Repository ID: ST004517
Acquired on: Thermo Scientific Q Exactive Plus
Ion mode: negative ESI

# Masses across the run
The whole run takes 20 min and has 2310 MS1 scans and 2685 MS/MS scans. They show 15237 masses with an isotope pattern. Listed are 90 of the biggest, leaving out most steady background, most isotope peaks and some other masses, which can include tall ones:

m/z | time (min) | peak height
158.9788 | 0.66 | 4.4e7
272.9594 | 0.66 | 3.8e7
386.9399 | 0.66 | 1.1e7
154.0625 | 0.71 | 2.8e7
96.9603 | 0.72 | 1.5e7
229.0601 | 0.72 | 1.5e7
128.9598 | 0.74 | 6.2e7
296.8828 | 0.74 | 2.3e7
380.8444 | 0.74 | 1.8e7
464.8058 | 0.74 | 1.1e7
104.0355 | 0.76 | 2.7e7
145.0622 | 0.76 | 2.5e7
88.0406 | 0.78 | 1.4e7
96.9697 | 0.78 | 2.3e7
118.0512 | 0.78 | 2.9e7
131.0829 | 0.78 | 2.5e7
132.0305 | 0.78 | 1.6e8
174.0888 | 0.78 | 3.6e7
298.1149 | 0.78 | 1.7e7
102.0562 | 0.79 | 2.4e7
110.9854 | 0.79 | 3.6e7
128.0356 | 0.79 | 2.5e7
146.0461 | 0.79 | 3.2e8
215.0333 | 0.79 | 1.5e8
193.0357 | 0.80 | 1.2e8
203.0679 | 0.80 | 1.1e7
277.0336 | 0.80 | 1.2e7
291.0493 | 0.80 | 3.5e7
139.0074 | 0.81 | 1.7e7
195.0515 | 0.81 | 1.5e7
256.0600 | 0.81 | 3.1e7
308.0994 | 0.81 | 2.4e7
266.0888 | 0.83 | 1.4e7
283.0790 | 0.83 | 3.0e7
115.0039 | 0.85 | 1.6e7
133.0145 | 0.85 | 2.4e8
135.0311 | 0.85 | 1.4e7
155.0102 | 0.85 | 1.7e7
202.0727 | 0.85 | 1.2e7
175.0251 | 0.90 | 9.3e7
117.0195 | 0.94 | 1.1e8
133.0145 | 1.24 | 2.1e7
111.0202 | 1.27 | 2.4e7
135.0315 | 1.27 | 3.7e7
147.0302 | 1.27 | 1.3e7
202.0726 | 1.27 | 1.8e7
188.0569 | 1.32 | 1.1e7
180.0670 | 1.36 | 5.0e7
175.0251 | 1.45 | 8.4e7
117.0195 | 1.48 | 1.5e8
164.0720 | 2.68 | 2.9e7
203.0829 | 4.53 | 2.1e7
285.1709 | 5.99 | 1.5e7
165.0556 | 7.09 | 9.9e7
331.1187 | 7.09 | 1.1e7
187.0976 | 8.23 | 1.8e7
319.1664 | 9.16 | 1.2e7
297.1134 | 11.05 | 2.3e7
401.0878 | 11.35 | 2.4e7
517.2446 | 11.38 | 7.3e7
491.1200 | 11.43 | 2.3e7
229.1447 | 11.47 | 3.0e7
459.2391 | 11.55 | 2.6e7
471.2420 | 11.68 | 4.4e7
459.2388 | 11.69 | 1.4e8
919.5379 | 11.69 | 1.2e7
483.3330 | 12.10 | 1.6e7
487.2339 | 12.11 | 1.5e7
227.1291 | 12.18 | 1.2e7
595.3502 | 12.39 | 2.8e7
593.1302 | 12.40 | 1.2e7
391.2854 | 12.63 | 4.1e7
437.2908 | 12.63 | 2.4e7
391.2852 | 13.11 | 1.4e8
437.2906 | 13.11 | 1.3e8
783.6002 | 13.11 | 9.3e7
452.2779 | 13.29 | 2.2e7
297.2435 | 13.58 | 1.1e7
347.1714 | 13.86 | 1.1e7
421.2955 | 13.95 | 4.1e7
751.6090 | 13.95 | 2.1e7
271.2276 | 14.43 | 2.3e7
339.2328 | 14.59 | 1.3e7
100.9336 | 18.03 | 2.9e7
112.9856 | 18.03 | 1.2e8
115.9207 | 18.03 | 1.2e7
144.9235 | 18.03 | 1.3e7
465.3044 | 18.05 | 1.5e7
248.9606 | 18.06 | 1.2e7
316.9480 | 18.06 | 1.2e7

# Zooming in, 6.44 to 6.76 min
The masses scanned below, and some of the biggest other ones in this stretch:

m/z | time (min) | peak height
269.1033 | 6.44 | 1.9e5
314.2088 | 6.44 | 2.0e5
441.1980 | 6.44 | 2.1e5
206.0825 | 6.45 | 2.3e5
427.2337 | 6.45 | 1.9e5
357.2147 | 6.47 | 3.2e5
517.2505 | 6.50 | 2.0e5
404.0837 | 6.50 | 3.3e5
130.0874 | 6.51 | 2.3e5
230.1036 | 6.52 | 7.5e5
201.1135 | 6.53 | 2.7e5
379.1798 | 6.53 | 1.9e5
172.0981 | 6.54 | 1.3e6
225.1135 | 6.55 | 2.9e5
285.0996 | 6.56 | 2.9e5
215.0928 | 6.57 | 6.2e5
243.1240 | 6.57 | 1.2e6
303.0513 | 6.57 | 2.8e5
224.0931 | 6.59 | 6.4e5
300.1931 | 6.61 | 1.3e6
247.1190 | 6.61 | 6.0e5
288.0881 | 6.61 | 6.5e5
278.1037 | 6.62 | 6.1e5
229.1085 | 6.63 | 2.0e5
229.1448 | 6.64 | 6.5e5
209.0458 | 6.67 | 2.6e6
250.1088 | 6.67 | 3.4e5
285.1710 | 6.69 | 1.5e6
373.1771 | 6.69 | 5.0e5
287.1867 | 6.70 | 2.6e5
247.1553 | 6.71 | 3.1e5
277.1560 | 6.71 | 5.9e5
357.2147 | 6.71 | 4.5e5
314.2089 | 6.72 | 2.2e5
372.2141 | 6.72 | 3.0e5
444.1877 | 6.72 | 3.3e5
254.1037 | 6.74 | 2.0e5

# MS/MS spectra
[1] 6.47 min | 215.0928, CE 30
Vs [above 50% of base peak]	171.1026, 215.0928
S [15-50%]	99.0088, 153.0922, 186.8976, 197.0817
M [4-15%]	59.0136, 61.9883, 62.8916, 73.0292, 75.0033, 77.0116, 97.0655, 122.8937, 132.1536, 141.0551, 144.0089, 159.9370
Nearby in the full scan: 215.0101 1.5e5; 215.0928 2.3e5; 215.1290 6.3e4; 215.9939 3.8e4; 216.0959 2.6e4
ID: Composition C10H15O5-; not identified further. Estimated probability 1.00.
Peak assignments:
m/z 59.0136 C2H3O2-
m/z 73.0292 C3H5O2-
m/z 97.0655 C6H9O-
m/z 99.0088 C4H3O3-
m/z 141.0551 C7H9O3- (C3H6O2 lost)
m/z 153.0922 C9H13O2- (CH2O3 lost)
m/z 171.1026 C9H15O3- (CO2 lost)
m/z 197.0817 C10H13O4- (H2O lost)
m/z 215.0928 C10H15O5- precursor

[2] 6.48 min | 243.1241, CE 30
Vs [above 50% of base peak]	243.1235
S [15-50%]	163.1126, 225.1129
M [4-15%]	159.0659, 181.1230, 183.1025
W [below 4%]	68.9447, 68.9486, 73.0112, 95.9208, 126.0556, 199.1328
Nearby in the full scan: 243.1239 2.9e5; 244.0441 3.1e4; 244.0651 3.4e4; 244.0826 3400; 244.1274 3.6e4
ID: Composition C12H19O5-; not identified further. Estimated probability 1.00.
Peak assignments:
m/z 159.0659 C7H11O4- (C5H8O lost)
m/z 163.1126 C11H15O- (CH4O4 lost)
m/z 181.1230 C11H17O2- (CH2O3 lost)
m/z 183.1025 C10H15O3- (C2H4O2 lost)
m/z 225.1129 C12H17O4- (H2O lost)
m/z 243.1235 C12H19O5- precursor

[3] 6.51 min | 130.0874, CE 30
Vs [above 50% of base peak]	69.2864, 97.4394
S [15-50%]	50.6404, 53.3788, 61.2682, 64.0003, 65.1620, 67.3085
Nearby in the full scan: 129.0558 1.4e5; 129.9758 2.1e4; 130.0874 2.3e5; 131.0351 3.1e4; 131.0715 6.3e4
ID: Composition C6H12NO2-; not identified further. A better scan would help confirm this. Some main peaks are unassigned, so the spectrum may be mixed.

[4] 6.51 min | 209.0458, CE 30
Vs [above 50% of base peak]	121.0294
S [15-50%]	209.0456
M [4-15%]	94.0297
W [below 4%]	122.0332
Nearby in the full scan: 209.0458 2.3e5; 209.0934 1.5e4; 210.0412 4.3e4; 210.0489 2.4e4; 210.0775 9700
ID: Composition C10H9O5-; not identified further. Estimated probability 0.99.
Peak assignments:
m/z 121.0294 C7H5O2- (C3H4O3 lost)
m/z 209.0456 C10H9O5- precursor

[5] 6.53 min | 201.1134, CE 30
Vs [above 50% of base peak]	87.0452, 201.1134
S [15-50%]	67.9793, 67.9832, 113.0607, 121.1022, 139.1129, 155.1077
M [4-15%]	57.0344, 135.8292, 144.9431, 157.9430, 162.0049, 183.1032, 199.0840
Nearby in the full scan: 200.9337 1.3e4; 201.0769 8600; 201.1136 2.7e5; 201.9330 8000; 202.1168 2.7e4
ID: Composition C10H17O4-; not identified further. Estimated probability 0.97.
Peak assignments:
m/z 57.0344 C3H5O-
m/z 87.0452 C4H7O2-
m/z 113.0607 C6H9O2- (C4H8O2 lost)
m/z 121.1022 C9H13- (CH4O4 lost)
m/z 139.1129 C9H15O- (CH2O3 lost)
m/z 155.1077 C9H15O2- (CH2O2 lost)
m/z 183.1032 C10H15O3- (H2O lost)
m/z 201.1134 C10H17O4- precursor

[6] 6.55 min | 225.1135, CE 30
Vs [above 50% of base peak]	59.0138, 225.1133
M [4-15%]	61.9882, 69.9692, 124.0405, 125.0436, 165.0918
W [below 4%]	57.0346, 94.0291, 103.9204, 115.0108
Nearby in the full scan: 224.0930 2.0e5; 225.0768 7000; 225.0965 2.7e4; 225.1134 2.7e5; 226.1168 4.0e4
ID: Composition C12H17O4-; not identified further. A better scan would help confirm this. Estimated probability 0.96.
Ranked candidates for C12H18O4 [M-H]-:
12-hydroxyjasmonic acid, O=C(O)CC1CCC(=O)C1CC=CCCO: 9%
4'-hydroxyjasmonic acid, CC(O)C=CCC1C(=O)CCC1CC(=O)O: 3%
2-(2,5-dihydroxy-2-adamantyl)acetic acid, O=C(O)CC1(O)C2CC3CC1CC(O)(C3)C2: 3%
something else: 85%
Peak assignments:
m/z 59.0138 C2H3O2-
m/z 165.0918 C10H13O2- (C2H4O2 lost)
m/z 225.1133 C12H17O4- precursor

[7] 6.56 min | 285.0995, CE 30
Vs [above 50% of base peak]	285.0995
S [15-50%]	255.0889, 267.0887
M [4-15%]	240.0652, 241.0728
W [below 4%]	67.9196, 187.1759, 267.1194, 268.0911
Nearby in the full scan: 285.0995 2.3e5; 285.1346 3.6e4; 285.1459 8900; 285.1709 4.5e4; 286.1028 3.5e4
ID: Composition C14H13N4O3-; not identified further. Estimated probability 0.99.
Peak assignments:
m/z 240.0652 C12H8N4O2-•
m/z 241.0728 C12H9N4O2- (C2H4O lost)
m/z 255.0889 C13H11N4O2- (CH2O lost)
m/z 267.0887 C14H11N4O2- (H2O lost)
m/z 285.0995 C14H13N4O3- precursor

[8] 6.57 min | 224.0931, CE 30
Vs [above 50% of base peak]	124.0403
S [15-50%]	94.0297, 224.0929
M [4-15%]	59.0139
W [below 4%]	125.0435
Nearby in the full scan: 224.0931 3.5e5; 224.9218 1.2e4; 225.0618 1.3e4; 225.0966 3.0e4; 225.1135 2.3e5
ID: Ion formula probably C11H14NO4-. Estimated probability 0.54.
Ranked candidates for C11H15NO4 [M-H]-:
1-O-tert-butyl 2-O-methyl pyrrole-1,2-dicarboxylate, COC(=O)c1cccn1C(=O)OC(C)(C)C: 13%
something else: 87%
Peak assignments:
m/z 59.0139 C2H3O2-
m/z 94.0297 C5H4NO-
m/z 124.0403 C6H6NO2-
m/z 224.0929 C11H14NO4- precursor

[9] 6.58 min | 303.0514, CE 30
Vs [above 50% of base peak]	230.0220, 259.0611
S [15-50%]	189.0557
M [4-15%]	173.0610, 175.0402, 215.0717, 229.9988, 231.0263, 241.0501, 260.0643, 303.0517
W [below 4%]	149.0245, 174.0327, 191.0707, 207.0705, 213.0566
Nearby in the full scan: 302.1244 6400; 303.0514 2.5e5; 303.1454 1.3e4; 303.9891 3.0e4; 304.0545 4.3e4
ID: Ion C15H11O7-, likely [M-H]- of C15H12O7; structure open. Estimated probability 0.99.
Ranked candidates for C15H12O7 [M-H]-:
O=C(O)CCC12CC(=O)C(=O)C=C1c1c(O)cc(O)cc1O2: 20%
something else: 80%
Peak assignments:
m/z 173.0610 C11H9O2-
m/z 175.0402 C10H7O3-
m/z 189.0557 C11H9O3-
m/z 215.0717 C13H11O3- (C2O4 lost)
m/z 241.0501 C14H9O4- (CH2O3 lost)
m/z 259.0611 C14H11O5- (CO2 lost)
m/z 303.0517 C15H11O7- precursor

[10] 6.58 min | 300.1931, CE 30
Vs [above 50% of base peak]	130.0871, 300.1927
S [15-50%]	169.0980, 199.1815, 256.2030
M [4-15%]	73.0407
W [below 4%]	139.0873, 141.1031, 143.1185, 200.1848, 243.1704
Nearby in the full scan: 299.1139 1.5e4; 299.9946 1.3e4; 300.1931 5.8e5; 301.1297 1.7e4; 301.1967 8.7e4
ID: Composition C14H26N3O4-; not identified further. Estimated probability 1.00.
Peak assignments:
m/z 73.0407 C2H5N2O-
m/z 130.0871 C6H12NO2-
m/z 141.1031 C7H13N2O-
m/z 169.0980 C8H13N2O2-
m/z 199.1815 C11H23N2O-
m/z 256.2030 C13H26N3O2- (CO2 lost)
m/z 300.1927 C14H26N3O4- precursor

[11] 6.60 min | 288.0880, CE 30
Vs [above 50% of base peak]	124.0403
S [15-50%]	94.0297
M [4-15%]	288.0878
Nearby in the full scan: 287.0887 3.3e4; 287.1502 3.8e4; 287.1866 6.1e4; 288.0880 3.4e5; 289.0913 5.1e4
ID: Ion formula probably C15H14NO5-. Estimated probability 0.80.
Peak assignments:
m/z 94.0297 C5H4NO-
m/z 124.0403 C6H6NO2-
m/z 288.0878 C15H14NO5- precursor

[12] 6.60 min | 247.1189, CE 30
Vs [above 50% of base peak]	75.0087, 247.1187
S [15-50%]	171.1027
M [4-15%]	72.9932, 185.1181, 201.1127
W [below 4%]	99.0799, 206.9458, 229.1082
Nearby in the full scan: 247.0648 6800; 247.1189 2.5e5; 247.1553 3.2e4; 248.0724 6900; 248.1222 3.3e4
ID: Composition C11H19O6-; not identified further. Estimated probability 1.00.
Peak assignments:
m/z 72.9932 C2HO3-
m/z 75.0087 C2H3O3-
m/z 171.1027 C9H15O3- (C2H4O3 lost)
m/z 185.1181 C10H17O3- (CH2O3 lost)
m/z 201.1127 C10H17O4- (CH2O2 lost)
m/z 247.1187 C11H19O6- precursor

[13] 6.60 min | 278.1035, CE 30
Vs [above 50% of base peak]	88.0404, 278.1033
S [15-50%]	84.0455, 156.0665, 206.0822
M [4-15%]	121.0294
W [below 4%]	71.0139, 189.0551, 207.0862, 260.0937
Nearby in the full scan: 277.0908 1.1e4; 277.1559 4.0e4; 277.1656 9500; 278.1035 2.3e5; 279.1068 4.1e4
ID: Composition C14H16NO5-; not identified further. Estimated probability 1.00.
Peak assignments:
m/z 71.0139 C3H3O2-
m/z 84.0455 C4H6NO-
m/z 88.0404 C3H6NO2-
m/z 121.0294 C7H5O2-
m/z 156.0665 C7H10NO3-
m/z 206.0822 C11H12NO3- (C3H4O2 lost)
m/z 260.0937 C14H14NO4- (H2O lost)
m/z 278.1033 C14H16NO5- precursor

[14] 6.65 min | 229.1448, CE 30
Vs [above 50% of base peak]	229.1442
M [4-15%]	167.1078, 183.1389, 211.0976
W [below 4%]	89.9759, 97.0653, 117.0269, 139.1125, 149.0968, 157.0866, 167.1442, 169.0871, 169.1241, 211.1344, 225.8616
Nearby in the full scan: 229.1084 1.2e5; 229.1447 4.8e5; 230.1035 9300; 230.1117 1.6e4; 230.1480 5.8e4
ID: Composition C12H21O4-; not identified further. Estimated probability 0.97.
Peak assignments:
m/z 97.0653 C6H9O-
m/z 139.1125 C9H15O- (C3H6O3 lost)
m/z 149.0968 C10H13O-
m/z 157.0866 C8H13O3- (C4H8O lost)
m/z 167.1078 C10H15O2- (C2H6O2 lost)
m/z 167.1442 C11H19O- (CH2O3 lost)
m/z 169.0871 C9H13O3- (C3H8O lost)
m/z 169.1241 C10H17O2- (C2H4O2 lost)
m/z 183.1389 C11H19O2- (CH2O2 lost)
m/z 211.1344 C12H19O3- (H2O lost)
m/z 229.1442 C12H21O4- precursor

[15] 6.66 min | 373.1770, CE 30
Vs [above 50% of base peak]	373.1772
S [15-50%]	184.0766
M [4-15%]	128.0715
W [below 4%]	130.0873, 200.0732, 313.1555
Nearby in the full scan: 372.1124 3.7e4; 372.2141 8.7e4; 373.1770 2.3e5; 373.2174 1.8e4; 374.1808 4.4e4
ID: Ion formula probably C20H25N2O5-. Estimated probability 0.55.
Peak assignments:
m/z 128.0715 C6H10NO2-
m/z 184.0766 C12H10NO-
m/z 373.1772 C20H25N2O5- precursor

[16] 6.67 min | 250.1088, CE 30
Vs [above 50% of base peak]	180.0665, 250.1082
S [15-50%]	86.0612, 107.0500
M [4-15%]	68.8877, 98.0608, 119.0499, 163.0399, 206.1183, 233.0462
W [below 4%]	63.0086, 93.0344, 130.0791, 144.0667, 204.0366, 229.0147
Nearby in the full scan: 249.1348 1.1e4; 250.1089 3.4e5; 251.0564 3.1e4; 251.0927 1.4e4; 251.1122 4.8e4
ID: [M-H]- of C13H17NO4; best candidate, uncertain: Tyr-C4:0, CCCC(=O)NC(Cc1ccc(O)cc1)C(=O)O. Estimated probability 0.69.
Ranked candidates for C13H17NO4 [M-H]-:
Tyr-C4:0, CCCC(=O)NC(Cc1ccc(O)cc1)C(=O)O: 69%
CC(C)C(=O)NC(Cc1ccc(O)cc1)C(=O)O: 8%
something else: 23%
Peak assignments:
m/z 86.0612 C4H8NO-
m/z 98.0608 C5H8NO-
m/z 107.0500 C7H7O-
m/z 119.0499 C8H7O-
m/z 163.0399 C9H7O3- (C4H9NO lost)
m/z 180.0665 C9H10NO3- (C4H6O lost)
m/z 206.1183 C12H16NO2- (CO2 lost)
m/z 250.1082 C13H16NO4- precursor

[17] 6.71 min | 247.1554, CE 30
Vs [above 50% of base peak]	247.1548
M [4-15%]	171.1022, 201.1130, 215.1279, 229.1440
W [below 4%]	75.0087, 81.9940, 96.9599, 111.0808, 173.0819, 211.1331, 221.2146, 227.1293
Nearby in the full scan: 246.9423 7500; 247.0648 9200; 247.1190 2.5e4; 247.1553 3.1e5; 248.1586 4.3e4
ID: Ion C12H23O5-, likely [M-H]- of C12H24O5; structure open. Estimated probability 0.97.
Ranked candidates for C12H24O5 [M-H]-:
O=C(O)CCCCCCCC(O)C(O)CCO (in silico): 12%
CC(O)C(O)C(O)CCCCCCCC(=O)O (in silico): 6%
something else: 82%
Peak assignments:
m/z 75.0087 C2H3O3-
m/z 111.0808 C7H11O-
m/z 171.1022 C9H15O3- (C3H8O2 lost)
m/z 173.0819 C8H13O4- (C4H10O lost)
m/z 201.1130 C10H17O4- (C2H6O lost)
m/z 211.1331 C12H19O3- (2 H2O lost)
m/z 215.1279 C11H19O4- (CH4O lost)
m/z 229.1440 C12H21O4- (H2O lost)
m/z 247.1548 C12H23O5- precursor

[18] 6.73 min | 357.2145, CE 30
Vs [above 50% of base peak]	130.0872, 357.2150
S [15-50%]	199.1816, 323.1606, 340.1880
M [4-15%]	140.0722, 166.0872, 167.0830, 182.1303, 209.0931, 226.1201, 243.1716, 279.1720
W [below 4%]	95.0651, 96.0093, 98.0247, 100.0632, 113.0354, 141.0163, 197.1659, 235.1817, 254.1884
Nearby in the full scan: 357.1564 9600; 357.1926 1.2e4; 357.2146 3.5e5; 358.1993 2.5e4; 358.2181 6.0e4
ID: Ion C16H29N4O5-, likely [M-H]- of C16H30N4O5; structure open. Estimated probability 1.00.
Ranked candidates for C16H30N4O5 [M-H]-:
Asn-Ile-Ile, CCC(C)C(NC(=O)C(NC(=O)C(N)CC(N)=O)C(C)CC)C(=O)O: 6%
Asn-Leu-Leu, CC(C)CC(NC(=O)C(CC(C)C)NC(=O)C(N)CC(N)=O)C(=O)O: 6%
Asn-Ile-Leu, CCC(C)C(NC(=O)C(N)CC(N)=O)C(=O)NC(CC(C)C)C(=O)O: 5%
something else: 83%
Peak assignments:
m/z 98.0247 C4H4NO2-
m/z 113.0354 C4H5N2O2-
m/z 130.0872 C6H12NO2-
m/z 140.0722 C7H10NO2-
m/z 166.0872 C9H12NO2-
m/z 167.0830 C8H11N2O2-
m/z 182.1303 C9H16N3O-
m/z 199.1816 C11H23N2O-
m/z 209.0931 C10H13N2O3-
m/z 226.1201 C10H16N3O3-
m/z 243.1716 C12H23N2O3-
m/z 279.1720 C15H23N2O3- (CH6N2O2 lost)
m/z 340.1880 C16H26N3O5- (NH3 lost)
m/z 357.2150 C16H29N4O5- precursor

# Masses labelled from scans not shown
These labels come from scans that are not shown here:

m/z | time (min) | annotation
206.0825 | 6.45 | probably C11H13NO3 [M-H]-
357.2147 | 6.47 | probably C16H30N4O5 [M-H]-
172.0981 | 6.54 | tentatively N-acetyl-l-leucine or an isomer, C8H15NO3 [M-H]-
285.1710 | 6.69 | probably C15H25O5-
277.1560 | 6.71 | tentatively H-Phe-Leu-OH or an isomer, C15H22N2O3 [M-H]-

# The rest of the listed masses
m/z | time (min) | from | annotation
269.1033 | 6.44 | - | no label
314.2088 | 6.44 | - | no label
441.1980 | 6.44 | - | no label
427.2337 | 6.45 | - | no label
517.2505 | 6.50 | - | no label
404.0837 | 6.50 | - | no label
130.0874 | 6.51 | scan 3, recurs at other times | probably C6H12NO2- (the spectrum may be mixed) (perhaps background, or a peak's tail)
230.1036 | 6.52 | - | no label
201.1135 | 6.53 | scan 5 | C10H17O4-
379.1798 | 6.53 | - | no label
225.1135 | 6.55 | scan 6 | probably C12H17O4-
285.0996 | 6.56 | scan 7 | C14H13N4O3-
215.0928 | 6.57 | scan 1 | C10H15O5-
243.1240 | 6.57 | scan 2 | C12H19O5-
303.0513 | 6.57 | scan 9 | probably C15H12O7 [M-H]-
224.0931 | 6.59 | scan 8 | tentatively C11H14NO4-
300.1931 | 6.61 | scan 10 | C14H26N3O4-
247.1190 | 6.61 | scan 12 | C11H19O6-
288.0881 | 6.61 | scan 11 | tentatively C15H14NO5-
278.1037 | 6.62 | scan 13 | C14H16NO5-
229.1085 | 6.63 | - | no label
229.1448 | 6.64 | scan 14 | C12H21O4-
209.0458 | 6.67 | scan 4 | C10H9O5-
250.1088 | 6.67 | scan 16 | tentatively Tyr-C4:0, C13H17NO4 [M-H]-
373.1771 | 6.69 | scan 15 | tentatively C20H25N2O5-
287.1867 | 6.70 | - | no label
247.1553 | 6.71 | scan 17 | probably C12H24O5 [M-H]-
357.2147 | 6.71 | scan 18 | probably C16H30N4O5 [M-H]-
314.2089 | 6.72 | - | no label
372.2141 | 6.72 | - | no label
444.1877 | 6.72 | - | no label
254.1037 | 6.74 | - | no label